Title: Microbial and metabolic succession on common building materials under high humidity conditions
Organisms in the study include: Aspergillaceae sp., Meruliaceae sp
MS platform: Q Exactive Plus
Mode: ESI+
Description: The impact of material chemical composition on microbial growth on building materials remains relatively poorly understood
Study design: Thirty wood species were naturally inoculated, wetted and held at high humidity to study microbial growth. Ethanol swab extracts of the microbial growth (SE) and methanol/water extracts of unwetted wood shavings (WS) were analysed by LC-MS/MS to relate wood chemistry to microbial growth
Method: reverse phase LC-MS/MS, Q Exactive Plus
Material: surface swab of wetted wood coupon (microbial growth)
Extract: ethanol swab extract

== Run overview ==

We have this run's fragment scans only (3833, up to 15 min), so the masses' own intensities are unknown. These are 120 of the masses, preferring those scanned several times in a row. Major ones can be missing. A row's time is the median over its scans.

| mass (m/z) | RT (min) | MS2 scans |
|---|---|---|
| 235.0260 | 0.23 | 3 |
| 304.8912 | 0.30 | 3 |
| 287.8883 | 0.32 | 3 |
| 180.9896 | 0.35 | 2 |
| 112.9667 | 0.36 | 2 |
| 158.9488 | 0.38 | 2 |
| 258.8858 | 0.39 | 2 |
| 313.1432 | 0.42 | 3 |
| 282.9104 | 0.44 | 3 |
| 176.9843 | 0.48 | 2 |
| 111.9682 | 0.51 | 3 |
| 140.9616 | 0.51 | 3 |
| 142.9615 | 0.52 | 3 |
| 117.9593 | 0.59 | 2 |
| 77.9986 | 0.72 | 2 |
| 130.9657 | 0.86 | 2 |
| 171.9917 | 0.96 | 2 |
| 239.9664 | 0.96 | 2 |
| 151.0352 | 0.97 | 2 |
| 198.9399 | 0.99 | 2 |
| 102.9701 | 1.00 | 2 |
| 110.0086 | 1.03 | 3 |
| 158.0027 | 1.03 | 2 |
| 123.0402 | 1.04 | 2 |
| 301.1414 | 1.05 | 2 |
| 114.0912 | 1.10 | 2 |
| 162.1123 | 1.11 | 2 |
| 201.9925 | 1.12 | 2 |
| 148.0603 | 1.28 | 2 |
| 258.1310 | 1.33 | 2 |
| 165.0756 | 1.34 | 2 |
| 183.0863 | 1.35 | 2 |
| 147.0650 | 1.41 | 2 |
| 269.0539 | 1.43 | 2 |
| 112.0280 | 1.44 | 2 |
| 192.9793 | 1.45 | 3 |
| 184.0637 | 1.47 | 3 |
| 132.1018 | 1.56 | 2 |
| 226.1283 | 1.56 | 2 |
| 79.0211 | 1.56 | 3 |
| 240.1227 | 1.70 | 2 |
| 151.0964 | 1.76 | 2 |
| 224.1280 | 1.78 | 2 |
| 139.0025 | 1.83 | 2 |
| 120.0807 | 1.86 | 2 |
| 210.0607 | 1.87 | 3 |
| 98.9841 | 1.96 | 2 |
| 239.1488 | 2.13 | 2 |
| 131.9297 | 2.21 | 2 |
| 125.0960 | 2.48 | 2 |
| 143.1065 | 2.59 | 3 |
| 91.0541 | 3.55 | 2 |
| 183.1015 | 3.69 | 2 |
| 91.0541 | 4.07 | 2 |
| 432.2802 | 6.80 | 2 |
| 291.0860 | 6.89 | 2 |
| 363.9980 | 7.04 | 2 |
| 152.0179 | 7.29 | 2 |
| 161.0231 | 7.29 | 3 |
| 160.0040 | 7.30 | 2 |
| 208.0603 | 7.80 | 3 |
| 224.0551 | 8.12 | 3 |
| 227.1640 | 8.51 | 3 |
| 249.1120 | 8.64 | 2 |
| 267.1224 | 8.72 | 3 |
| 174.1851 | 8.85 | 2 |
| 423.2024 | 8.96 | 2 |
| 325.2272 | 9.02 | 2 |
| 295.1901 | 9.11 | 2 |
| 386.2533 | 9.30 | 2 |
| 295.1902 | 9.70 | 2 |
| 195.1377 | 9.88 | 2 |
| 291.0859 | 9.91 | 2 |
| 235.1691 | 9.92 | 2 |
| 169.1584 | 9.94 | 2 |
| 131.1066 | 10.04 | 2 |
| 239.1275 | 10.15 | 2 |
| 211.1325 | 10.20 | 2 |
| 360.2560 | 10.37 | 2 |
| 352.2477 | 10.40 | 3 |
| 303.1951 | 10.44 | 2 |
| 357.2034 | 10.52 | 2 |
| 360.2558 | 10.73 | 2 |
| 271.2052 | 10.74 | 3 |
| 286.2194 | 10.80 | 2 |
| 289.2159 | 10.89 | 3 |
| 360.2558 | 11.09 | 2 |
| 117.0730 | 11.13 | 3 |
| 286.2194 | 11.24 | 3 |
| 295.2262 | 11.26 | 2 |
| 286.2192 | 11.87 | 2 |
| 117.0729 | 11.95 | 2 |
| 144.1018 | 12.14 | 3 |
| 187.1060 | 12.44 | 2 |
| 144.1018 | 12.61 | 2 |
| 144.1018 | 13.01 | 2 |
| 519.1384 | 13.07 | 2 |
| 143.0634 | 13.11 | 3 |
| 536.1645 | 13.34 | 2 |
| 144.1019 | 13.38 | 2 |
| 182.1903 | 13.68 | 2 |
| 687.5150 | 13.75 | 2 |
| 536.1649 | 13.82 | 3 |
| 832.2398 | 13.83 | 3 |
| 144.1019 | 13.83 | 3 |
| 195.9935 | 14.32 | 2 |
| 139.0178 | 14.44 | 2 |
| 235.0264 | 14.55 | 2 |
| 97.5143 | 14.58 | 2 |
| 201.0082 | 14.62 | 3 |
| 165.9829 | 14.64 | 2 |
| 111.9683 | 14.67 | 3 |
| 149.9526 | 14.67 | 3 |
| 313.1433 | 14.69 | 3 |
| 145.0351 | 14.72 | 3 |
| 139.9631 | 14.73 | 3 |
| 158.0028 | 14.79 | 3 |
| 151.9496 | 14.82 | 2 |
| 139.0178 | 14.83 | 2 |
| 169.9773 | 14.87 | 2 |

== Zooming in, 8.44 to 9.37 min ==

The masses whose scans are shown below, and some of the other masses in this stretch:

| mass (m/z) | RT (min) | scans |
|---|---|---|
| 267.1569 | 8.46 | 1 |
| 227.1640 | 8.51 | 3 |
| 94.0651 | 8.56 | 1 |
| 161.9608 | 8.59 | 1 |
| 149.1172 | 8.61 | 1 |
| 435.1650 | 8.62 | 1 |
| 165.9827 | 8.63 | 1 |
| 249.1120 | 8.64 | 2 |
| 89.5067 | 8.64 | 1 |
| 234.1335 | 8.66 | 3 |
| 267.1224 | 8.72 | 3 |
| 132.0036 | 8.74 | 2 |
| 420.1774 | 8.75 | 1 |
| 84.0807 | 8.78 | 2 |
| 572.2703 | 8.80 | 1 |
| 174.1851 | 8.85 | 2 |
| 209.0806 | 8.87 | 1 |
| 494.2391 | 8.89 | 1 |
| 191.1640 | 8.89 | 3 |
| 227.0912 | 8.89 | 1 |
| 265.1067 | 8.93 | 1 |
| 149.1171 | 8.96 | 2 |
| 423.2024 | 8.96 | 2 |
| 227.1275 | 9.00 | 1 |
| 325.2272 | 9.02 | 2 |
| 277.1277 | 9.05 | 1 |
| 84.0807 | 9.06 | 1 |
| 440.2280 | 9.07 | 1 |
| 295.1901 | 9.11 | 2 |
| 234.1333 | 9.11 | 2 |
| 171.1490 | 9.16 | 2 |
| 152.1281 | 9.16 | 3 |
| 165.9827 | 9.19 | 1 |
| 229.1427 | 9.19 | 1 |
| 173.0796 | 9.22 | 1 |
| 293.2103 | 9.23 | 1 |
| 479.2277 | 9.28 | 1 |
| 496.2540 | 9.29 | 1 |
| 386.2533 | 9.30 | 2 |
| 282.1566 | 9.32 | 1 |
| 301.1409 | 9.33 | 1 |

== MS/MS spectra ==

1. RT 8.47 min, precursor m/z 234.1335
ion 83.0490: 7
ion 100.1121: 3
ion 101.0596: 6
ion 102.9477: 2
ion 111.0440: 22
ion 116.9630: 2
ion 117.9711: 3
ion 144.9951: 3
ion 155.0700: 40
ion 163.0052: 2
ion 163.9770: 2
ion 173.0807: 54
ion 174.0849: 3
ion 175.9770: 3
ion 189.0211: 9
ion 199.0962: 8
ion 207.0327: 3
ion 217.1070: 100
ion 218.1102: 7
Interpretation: The ion is C10H20NO5+.
Peak formulas, by exact mass:
- 83.0490 C5H7O+
- 101.0596 C5H9O2+
- 111.0440 C6H7O2+
- 155.0700 C8H11O3+
- 173.0807 C8H13O4+
- 199.0962 C10H15O4+
- 217.1070 C10H17O5+

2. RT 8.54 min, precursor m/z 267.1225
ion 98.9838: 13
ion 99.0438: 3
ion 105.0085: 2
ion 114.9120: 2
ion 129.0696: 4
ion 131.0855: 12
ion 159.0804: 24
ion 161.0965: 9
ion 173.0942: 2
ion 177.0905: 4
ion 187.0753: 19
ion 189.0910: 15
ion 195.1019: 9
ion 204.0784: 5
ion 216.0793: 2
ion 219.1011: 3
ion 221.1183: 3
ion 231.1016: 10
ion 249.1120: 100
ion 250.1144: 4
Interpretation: Likely formula C14H18O5 ([M+H]+, ion C14H19O5+).
Peak formulas, by exact mass:
- 131.0855 C10H11+
- 159.0804 C11H11O+
- 161.0965 C11H13O+
- 177.0905 C11H13O2+
- 187.0753 C12H11O2+
- 189.0910 C12H13O2+
- 195.1019 C11H15O3+
- 231.1016 C14H15O3+
- 249.1120 C14H17O4+

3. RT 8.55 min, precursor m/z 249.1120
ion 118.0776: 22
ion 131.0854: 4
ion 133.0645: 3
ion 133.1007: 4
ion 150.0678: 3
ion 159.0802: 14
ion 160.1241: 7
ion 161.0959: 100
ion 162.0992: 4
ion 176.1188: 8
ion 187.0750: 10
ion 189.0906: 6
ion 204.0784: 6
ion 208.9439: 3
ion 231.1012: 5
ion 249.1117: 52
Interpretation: Appears at about the same time as scan 2, and together they fit one molecule, C14H18O5, as [M+H]+ there and [M+H-H2O]+ here. The ion is then C14H17O4+.
Peak formulas, by exact mass:
- 118.0776 C9H10+•
- 159.0802 C11H11O+
- 161.0959 C11H13O+
- 187.0750 C12H11O2+
- 189.0906 C12H13O2+
- 231.1012 C14H15O3+
- 249.1117 C14H17O4+ precursor

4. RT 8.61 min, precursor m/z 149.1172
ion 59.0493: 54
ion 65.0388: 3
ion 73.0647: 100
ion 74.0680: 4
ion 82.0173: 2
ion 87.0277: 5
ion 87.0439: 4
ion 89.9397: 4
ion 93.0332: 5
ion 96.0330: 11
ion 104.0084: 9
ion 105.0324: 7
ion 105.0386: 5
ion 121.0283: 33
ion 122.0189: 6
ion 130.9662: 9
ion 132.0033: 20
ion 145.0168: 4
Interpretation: Likely formula C7H16O3 ([M+H]+, ion C7H17O3+). Likely class: Organooxygen compounds.
Candidates for C7H16O3 [M+H]+, with the chance of each:
- 1-(1-methoxypropan-2-yloxy)propan-2-ol, COCC(C)OCC(C)O: 8%
- 2-(2-methoxypropoxy)propan-1-ol, COC(C)COC(C)CO: 3%
- 1-(2-methoxypropoxy)propan-2-ol, COC(C)COCC(C)O: 3%
- other: 86%
Peak formulas, by exact mass:
- 59.0493 C3H7O+
- 73.0647 C4H9O+
- 87.0439 C4H7O2+

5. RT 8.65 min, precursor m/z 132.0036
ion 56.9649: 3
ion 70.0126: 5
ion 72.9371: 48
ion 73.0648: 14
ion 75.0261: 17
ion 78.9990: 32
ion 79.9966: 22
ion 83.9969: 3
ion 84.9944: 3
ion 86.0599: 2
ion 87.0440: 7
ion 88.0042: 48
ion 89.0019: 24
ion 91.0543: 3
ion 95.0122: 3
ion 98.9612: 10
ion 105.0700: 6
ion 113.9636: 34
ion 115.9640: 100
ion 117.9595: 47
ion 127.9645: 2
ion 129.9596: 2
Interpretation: Unassigned.

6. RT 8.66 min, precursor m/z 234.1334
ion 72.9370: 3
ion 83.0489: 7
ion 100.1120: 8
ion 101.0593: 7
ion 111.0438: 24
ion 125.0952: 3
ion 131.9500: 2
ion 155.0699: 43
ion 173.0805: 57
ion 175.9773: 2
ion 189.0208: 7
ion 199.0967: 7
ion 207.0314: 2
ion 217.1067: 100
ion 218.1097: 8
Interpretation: The ion is C10H20NO5+.
Peak formulas, by exact mass:
- 83.0489 C5H7O+
- 101.0593 C5H9O2+
- 111.0438 C6H7O2+
- 155.0699 C8H11O3+
- 173.0805 C8H13O4+
- 199.0967 C10H15O4+
- 217.1067 C10H17O5+

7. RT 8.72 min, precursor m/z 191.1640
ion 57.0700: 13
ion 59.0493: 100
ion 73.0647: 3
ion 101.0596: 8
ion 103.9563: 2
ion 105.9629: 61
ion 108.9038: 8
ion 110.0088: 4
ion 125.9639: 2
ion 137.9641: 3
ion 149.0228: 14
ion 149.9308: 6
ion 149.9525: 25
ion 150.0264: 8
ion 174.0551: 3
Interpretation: Likely formula C10H22O3 ([M+H]+, ion C10H23O3+). Likely class: Organooxygen compounds.
Candidates for C10H22O3 [M+H]+, with the chance of each:
- 1-(1-butoxypropan-2-yloxy)propan-2-ol, CCCCOCC(C)OCC(C)O: 20%
- 2-(2-butoxypropoxy)propan-1-ol, CCCCOC(C)COC(C)CO: 4%
- other: 76%
Peak formulas, by exact mass:
- 57.0700 C4H9+
- 59.0493 C3H7O+
- 101.0596 C5H9O2+

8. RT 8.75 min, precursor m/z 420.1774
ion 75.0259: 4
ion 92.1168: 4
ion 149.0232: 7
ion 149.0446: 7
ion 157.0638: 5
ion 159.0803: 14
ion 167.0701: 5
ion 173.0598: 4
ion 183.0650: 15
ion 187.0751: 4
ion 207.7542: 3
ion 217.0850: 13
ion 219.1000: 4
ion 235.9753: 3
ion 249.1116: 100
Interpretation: Formula candidates: C20H26N3O7+, score 0.20.

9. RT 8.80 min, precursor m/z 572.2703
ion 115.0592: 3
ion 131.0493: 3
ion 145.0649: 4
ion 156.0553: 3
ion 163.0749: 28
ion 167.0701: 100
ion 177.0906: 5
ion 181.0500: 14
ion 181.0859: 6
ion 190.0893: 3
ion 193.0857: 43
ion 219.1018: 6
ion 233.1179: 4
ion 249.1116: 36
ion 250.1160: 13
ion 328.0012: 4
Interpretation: Likely formula C27H38O12 ([M+NH4]+, ion C27H42NO12+).
Candidates for C27H38O12 [M+NH4]+, with the chance of each:
- Ssioriside, COc1cc(CC(CO)C(COC2OCC(O)C(O)C2O)Cc2cc(OC)c(O)c(OC)c2)cc(OC)c1O: 44%
- other: 56%
Peak formulas, by exact mass:
- 145.0649 C10H9O+
- 163.0749 C10H11O2+
- 167.0701 C9H11O3+
- 177.0906 C11H13O2+
- 181.0500 C9H9O4+
- 181.0859 C10H13O3+
- 193.0857 C11H13O3+
- 219.1018 C13H15O3+
- 233.1179 C14H17O3+
- 249.1116 C14H17O4+

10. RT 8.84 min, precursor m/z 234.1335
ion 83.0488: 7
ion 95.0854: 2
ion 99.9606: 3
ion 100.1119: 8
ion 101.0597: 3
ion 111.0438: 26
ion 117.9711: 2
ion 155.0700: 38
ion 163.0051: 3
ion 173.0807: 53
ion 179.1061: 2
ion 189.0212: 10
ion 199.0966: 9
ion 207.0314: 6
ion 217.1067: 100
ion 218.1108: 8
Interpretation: The ion is C10H20NO5+.
Peak formulas, by exact mass:
- 83.0488 C5H7O+
- 111.0438 C6H7O2+
- 155.0700 C8H11O3+
- 173.0807 C8H13O4+
- 199.0966 C10H15O4+
- 217.1067 C10H17O5+

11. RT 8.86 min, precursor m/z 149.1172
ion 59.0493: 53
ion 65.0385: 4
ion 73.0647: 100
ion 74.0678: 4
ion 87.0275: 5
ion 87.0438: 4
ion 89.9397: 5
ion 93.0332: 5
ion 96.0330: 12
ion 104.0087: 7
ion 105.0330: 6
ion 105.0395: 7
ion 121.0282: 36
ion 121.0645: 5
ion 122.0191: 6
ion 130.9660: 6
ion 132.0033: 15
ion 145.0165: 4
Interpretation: Likely formula C7H16O3 ([M+H]+, ion C7H17O3+). Likely class: Organooxygen compounds.
Candidates for C7H16O3 [M+H]+, with the chance of each:
- 1-(1-methoxypropan-2-yloxy)propan-2-ol, COCC(C)OCC(C)O: 8%
- 2-(2-methoxypropoxy)propan-1-ol, COC(C)COC(C)CO: 3%
- 1-(2-methoxypropoxy)propan-2-ol, COC(C)COCC(C)O: 3%
- other: 86%
Peak formulas, by exact mass:
- 59.0493 C3H7O+
- 65.0385 C5H5+
- 73.0647 C4H9O+
- 87.0438 C4H7O2+

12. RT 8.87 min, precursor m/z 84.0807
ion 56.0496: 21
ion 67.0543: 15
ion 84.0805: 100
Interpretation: The ion is C5H10N+.
Peak formulas, by exact mass:
- 56.0496 C3H6N+
- 67.0543 C5H7+
- 84.0805 C5H10N+ precursor

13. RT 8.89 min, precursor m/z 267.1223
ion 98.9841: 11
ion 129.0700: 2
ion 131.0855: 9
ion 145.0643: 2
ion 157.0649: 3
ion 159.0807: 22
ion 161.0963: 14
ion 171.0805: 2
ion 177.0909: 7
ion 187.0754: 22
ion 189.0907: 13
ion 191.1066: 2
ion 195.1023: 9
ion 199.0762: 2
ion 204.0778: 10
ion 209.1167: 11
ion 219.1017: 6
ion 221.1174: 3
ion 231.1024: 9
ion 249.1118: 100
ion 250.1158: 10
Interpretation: Likely formula C14H18O5 ([M+H]+, ion C14H19O5+).
Peak formulas, by exact mass:
- 131.0855 C10H11+
- 159.0807 C11H11O+
- 161.0963 C11H13O+
- 177.0909 C11H13O2+
- 187.0754 C12H11O2+
- 189.0907 C12H13O2+
- 195.1023 C11H15O3+
- 209.1167 C12H17O3+
- 219.1017 C13H15O3+
- 231.1024 C14H15O3+
- 249.1118 C14H17O4+

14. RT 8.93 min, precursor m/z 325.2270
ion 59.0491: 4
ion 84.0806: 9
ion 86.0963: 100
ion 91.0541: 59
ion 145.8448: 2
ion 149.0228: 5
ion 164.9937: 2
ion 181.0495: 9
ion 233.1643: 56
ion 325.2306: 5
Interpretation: C21H29N2O, seen as [M]+; assigned to Denatonium, CC[N+](CC)(CC(=O)Nc1c(C)cccc1C)Cc1ccccc1. Likely class: Carboxylic acids and derivatives.
Candidates for C21H29N2O [M]+, with the chance of each:
- Denatonium, CC[N+](CC)(CC(=O)Nc1c(C)cccc1C)Cc1ccccc1: 90%
- other: 10%
Peak formulas, by exact mass:
- 84.0806 C5H10N+
- 86.0963 C5H12N+
- 91.0541 C7H7+ benzyl/tropylium
- 233.1643 C14H21N2O+
- 325.2306 C21H29N2O+ precursor

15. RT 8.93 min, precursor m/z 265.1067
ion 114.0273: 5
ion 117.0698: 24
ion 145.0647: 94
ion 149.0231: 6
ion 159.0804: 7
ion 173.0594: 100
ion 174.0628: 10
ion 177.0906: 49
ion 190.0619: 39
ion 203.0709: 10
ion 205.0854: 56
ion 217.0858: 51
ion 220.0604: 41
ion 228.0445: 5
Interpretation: The ion is C14H17O5+.
Peak formulas, by exact mass:
- 117.0698 C9H9+
- 145.0647 C10H9O+
- 149.0231 C8H5O3+
- 159.0804 C11H11O+
- 173.0594 C11H9O2+
- 177.0906 C11H13O2+
- 190.0619 C11H10O3+•
- 203.0709 C12H11O3+
- 205.0854 C12H13O3+
- 217.0858 C13H13O3+

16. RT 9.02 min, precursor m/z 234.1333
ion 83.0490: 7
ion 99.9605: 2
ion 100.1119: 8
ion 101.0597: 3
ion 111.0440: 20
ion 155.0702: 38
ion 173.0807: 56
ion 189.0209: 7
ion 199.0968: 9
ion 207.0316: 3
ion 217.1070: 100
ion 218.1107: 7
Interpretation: The ion is C10H20NO5+.
Peak formulas, by exact mass:
- 83.0490 C5H7O+
- 111.0440 C6H7O2+
- 155.0702 C8H11O3+
- 173.0807 C8H13O4+
- 199.0968 C10H15O4+
- 217.1070 C10H17O5+

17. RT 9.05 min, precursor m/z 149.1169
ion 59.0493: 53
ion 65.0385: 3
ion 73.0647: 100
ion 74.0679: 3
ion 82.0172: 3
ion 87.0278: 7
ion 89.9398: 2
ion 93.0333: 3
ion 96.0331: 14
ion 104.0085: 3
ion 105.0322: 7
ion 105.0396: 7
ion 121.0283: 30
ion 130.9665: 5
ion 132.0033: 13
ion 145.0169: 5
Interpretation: Likely formula C7H16O3 ([M+H]+, ion C7H17O3+). Likely class: Organooxygen compounds.
Candidates for C7H16O3 [M+H]+, with the chance of each:
- 1-(1-methoxypropan-2-yloxy)propan-2-ol, COCC(C)OCC(C)O: 8%
- 2-(2-methoxypropoxy)propan-1-ol, COC(C)COC(C)CO: 3%
- 1-(2-methoxypropoxy)propan-2-ol, COC(C)COCC(C)O: 3%
- other: 86%
Peak formulas, by exact mass:
- 59.0493 C3H7O+
- 73.0647 C4H9O+

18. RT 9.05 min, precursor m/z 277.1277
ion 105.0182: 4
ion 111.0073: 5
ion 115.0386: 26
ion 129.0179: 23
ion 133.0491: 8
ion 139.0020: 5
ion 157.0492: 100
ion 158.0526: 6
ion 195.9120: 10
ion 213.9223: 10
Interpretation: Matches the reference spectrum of Triethyl citrate. Formula C12H20O7, ion [M+H]+, structure CCOC(=O)CC(O)(CC(=O)OCC)C(=O)OCC. Class: Organic acids and derivatives > Carboxylic acids and derivatives.
Peak formulas, by exact mass:
- 105.0182 C3H5O4+
- 111.0073 C5H3O3+
- 115.0386 C5H7O3+
- 129.0179 C5H5O4+
- 133.0491 C5H9O4+
- 157.0492 C7H9O4+

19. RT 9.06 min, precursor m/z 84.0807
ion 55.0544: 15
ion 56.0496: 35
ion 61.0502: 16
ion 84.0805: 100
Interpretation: Likely formula C5H9N ([M+H]+, ion C5H10N+).
Candidates for C5H9N [M+H]+, with the chance of each:
- Pentanenitrile, CCCCC#N: 37%
- 2-methyl-1-azabicyclo[1.1.1]pentane, CC1C2CN1C2: 14%
- 1-cyclopropylaziridine, C1CC1N1CC1: 10%
- other: 39%
Peak formulas, by exact mass:
- 55.0544 C4H7+
- 56.0496 C3H6N+
- 84.0805 C5H10N+ precursor

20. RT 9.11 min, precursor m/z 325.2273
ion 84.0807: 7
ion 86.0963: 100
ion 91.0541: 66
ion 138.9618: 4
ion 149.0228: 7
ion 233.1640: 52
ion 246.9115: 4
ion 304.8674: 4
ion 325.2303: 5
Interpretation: The ion is C21H29N2O+. Likely class: Carboxylic acids and derivatives.
Peak formulas, by exact mass:
- 84.0807 C5H10N+
- 86.0963 C5H12N+
- 91.0541 C7H7+
- 233.1640 C14H21N2O+
- 325.2303 C21H29N2O+ precursor

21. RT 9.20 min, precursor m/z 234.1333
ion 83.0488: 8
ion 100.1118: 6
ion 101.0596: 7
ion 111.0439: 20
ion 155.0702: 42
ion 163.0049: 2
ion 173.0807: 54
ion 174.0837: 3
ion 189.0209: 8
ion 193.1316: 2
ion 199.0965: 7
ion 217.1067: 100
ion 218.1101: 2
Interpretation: The ion is C10H20NO5+.
Peak formulas, by exact mass:
- 83.0488 C5H7O+
- 101.0596 C5H9O2+
- 111.0439 C6H7O2+
- 155.0702 C8H11O3+
- 173.0807 C8H13O4+
- 199.0965 C10H15O4+
- 217.1067 C10H17O5+

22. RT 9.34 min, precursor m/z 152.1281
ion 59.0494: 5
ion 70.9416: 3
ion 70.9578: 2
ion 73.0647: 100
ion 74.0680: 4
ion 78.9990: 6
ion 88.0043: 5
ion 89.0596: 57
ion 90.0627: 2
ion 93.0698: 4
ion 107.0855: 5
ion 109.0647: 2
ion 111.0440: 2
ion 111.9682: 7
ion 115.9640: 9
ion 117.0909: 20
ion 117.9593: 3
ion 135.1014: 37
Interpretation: Tentatively 2-(2-Ethoxyethoxy)ethanol, CCOCCOCCO (C6H14O3, [M+NH4]+). Likely class: Organooxygen compounds.
Candidates for C6H14O3 [M+NH4]+, with the chance of each:
- 2-(2-Ethoxyethoxy)ethanol, CCOCCOCCO: 65%
- other: 35%
Peak formulas, by exact mass:
- 59.0494 C3H7O+
- 73.0647 C4H9O+
- 89.0596 C4H9O2+
- 117.0909 C6H13O2+
- 135.1014 C6H15O3+

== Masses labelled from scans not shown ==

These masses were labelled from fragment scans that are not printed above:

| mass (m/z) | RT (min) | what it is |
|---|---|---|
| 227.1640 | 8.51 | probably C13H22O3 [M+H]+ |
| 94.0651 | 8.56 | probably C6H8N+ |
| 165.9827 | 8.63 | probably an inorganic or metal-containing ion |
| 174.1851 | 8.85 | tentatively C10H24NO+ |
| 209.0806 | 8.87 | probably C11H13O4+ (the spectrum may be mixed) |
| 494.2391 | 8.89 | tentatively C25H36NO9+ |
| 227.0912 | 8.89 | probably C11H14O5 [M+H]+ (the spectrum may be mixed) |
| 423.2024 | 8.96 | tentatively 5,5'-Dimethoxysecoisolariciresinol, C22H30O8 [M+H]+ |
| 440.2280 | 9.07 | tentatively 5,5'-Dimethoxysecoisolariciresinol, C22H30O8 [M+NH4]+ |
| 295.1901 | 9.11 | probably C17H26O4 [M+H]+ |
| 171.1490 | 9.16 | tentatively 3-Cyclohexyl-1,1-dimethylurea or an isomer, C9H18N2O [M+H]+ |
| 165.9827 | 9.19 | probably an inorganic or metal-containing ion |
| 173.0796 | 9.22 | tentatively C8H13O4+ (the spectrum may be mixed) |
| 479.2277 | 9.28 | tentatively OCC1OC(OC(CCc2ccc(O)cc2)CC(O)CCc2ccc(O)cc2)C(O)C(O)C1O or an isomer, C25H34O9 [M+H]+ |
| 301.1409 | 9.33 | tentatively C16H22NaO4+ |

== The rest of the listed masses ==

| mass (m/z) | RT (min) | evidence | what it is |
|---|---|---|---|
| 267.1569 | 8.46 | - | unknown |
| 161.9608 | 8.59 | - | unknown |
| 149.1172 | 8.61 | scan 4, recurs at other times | probably C7H16O3 [M+H]+ (perhaps background, or a peak's tail) |
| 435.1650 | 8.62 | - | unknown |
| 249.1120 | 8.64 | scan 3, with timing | probably [M+H-H2O]+ of the molecule that gives 267.1224 (C14H18O5) |
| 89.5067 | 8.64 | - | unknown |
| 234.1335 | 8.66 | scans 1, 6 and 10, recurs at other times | C10H20NO5+ (perhaps background, or a peak's tail) |
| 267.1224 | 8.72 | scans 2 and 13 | probably C14H18O5 [M+H]+ |
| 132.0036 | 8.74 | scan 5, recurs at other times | unknown (perhaps background, or a peak's tail) |
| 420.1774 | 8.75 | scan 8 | unknown |
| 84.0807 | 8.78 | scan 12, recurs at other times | C5H10N+ (perhaps background, or a peak's tail) |
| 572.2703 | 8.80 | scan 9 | probably C27H38O12 [M+NH4]+ |
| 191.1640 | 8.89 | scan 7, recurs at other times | probably C10H22O3 [M+H]+ (perhaps background, or a peak's tail) |
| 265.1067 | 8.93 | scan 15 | C14H17O5+ |
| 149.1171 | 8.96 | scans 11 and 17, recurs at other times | probably C7H16O3 [M+H]+ (perhaps background, or a peak's tail) |
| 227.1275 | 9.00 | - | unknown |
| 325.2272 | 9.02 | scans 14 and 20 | Denatonium, C21H29N2O [M]+, usually a lab contaminant |
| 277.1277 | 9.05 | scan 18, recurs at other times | putatively Triethyl citrate, C12H20O7 [M+H]+, usually a lab contaminant (perhaps background, or a peak's tail) |
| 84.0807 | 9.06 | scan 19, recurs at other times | probably C5H9N [M+H]+ (perhaps background, or a peak's tail) |
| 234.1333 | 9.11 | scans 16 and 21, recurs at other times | C10H20NO5+ (perhaps background, or a peak's tail) |
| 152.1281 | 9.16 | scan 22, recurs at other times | tentatively 2-(2-Ethoxyethoxy)ethanol, C6H14O3 [M+NH4]+, usually a lab contaminant (perhaps background, or a peak's tail) |
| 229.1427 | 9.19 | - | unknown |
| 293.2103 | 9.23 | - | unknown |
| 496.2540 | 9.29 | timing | probably [M+NH4]+ of the molecule that gives 479.2277 (C25H34O9) |
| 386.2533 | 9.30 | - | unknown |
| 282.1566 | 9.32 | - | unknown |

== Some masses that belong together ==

- At 8.72 min, 2 masses probably come from one molecule, C14H18O5: 267.1224 [M+H]+ and 249.1120 [M+H-H2O]+.
- At 9.28 min, 2 masses probably come from one molecule, tentatively OCC1OC(OC(CCc2ccc(O)cc2)CC(O)CCc2ccc(O)cc2)C(O)C(O)C1O or an isomer (C25H34O9): 479.2277 [M+H]+ and 496.2540 [M+NH4]+.